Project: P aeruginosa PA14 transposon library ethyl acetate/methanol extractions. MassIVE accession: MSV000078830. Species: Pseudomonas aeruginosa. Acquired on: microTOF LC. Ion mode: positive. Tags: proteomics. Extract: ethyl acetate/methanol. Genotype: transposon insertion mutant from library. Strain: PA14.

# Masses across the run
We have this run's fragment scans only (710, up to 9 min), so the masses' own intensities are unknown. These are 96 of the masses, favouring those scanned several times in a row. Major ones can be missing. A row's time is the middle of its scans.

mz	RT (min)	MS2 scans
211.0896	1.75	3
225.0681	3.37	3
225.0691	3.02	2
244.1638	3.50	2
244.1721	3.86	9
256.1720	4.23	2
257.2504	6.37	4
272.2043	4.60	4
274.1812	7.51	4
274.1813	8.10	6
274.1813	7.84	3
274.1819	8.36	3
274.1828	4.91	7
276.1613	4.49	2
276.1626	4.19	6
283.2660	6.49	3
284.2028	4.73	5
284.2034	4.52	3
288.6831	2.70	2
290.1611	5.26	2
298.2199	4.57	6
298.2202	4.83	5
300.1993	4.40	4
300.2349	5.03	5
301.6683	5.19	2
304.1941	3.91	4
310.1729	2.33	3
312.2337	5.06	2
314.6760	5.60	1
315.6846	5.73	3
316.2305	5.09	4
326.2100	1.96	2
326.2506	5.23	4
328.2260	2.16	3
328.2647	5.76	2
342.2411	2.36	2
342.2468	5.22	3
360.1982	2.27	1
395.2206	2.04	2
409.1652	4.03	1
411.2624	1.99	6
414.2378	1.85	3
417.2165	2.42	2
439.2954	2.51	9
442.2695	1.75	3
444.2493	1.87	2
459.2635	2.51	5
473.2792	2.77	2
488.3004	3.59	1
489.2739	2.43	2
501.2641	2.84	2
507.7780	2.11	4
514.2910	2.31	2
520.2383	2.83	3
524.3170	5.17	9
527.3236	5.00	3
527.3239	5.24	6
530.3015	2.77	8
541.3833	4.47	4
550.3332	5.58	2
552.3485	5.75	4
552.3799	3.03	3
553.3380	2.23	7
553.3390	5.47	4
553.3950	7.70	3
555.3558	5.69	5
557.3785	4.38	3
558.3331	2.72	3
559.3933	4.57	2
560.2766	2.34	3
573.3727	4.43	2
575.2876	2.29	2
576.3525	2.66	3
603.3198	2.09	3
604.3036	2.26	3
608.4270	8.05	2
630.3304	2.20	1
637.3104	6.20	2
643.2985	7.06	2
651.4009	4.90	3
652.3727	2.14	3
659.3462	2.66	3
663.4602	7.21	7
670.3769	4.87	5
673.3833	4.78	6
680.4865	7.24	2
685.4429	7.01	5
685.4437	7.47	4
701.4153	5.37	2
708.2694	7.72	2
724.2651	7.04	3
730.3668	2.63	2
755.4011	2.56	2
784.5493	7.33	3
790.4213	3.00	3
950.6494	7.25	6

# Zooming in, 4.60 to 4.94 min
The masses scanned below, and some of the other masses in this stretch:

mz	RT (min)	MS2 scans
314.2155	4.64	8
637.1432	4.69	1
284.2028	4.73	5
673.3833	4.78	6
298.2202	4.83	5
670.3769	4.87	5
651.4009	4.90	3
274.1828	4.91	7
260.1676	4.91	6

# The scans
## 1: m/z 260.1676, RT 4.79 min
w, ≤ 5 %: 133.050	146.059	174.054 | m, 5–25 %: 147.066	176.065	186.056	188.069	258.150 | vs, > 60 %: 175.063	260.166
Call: Likely formula C16H21NO2 ([M+H]+, ion C16H22NO2+). Confidence 0.78.
Ranked candidates for C16H21NO2 [M+H]+:
0.38 2-heptyl-3-hydroxy-4(1H)-Quinolone, CCCCCCCc1nc2ccccc2c(O)c1O
0.62 something else
Fragment ions:
260.166 precursor
188.069 C11H10NO2+ (loss of C5H12)
174.054 C10H8NO2+ (loss of C6H14)
146.059 C9H8NO+

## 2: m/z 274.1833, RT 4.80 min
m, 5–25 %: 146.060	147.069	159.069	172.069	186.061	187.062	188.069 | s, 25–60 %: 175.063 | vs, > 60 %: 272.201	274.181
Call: Likely formula C17H23NO2 ([M+H]+, ion C17H24NO2+). Confidence 0.96. Class: Quinolines and derivatives.
Ranked candidates for C17H23NO2 [M+H]+:
0.11 1-hydroxy-2-octylquinolin-4-one, CCCCCCCCc1cc(=O)c2ccccc2n1O
0.11 3-hydroxy-2-octyl-1H-quinolin-4-one, CCCCCCCCc1nc2ccccc2c(O)c1O (in silico)
0.07 2-heptyl-1-methoxy-4(1H)-quinolinone, CCCCCCCc1cc(=O)c2ccccc2n1OC
0.03 CCCCCCCc1[nH]c2ccccc2c(=O)c1OC (in silico)
0.68 something else
Fragment ions:
274.181 precursor
188.069 C11H10NO2+ (loss of C6H14)
146.060 C9H8NO+

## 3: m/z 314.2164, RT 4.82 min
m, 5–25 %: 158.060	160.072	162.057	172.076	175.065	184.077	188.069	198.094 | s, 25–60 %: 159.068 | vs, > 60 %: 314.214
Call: Likely formula C20H27NO2 ([M+H]+, ion C20H28NO2+). Confidence 0.75.
Fragment ions:
314.214 precursor
198.094 C13H12NO+
188.069 C11H10NO2+
184.077 C12H10NO+
172.076 C11H10NO+
162.057 C9H8NO2+
158.060 C10H8NO+

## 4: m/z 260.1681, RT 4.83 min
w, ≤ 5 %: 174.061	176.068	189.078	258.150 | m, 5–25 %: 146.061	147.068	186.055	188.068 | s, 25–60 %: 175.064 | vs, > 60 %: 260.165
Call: Likely formula C16H21NO2 ([M+H]+, ion C16H22NO2+). Confidence 0.77.
Ranked candidates for C16H21NO2 [M+H]+:
0.25 2-heptyl-3-hydroxy-4(1H)-Quinolone, CCCCCCCc1nc2ccccc2c(O)c1O
0.75 something else
Fragment ions:
260.165 precursor
146.061 C9H8NO+

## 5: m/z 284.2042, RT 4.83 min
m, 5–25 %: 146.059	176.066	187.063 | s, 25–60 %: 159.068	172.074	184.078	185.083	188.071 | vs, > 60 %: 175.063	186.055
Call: Likely formula C19H25NO ([M+H]+, ion C19H26NO+). Much of the strong signal is not assigned to this ion.

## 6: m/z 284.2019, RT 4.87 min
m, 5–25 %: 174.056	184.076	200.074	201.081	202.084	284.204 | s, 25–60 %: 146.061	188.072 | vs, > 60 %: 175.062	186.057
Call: Probably not a sample metabolite as such: calcium adduct ion, CaC13H30N3O+. Confidence 0.91.

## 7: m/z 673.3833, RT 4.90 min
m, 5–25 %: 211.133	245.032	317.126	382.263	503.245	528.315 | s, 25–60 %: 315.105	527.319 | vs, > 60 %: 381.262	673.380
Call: Tentatively Rha-Rha-C10-C10, CCCCCCCC(CC(=O)O)OC(=O)CC(CCCCCCC)OC1OC(C)C(O)C(O)C1OC1OC(C)C(O)C(O)C1O or a related isomer (C32H58O13, [M+Na]+). Confidence 0.61. Class: Fatty Acyls.
Fragment ions:
673.380 precursor
527.319 C26H48NaO9+
317.126 C14H21O8+

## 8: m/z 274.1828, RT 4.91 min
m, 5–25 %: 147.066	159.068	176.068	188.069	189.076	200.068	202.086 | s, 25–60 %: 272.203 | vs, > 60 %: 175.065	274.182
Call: Likely formula C17H23NO2 ([M+H]+, ion C17H24NO2+).

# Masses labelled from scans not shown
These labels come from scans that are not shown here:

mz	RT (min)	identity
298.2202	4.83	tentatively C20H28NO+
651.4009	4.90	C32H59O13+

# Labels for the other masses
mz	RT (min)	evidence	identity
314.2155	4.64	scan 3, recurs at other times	probably C20H27NO2 [M+H]+ (perhaps background, or a peak's tail)
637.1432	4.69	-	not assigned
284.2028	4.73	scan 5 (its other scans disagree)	probably C19H25NO [M+H]+ (the spectrum may be mixed)
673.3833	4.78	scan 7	tentatively Rha-Rha-C10-C10 or an isomer, C32H58O13 [M+Na]+
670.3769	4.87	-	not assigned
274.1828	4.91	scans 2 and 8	probably C17H23NO2 [M+H]+
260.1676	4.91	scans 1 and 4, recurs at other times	probably C16H21NO2 [M+H]+ (perhaps background, or a peak's tail)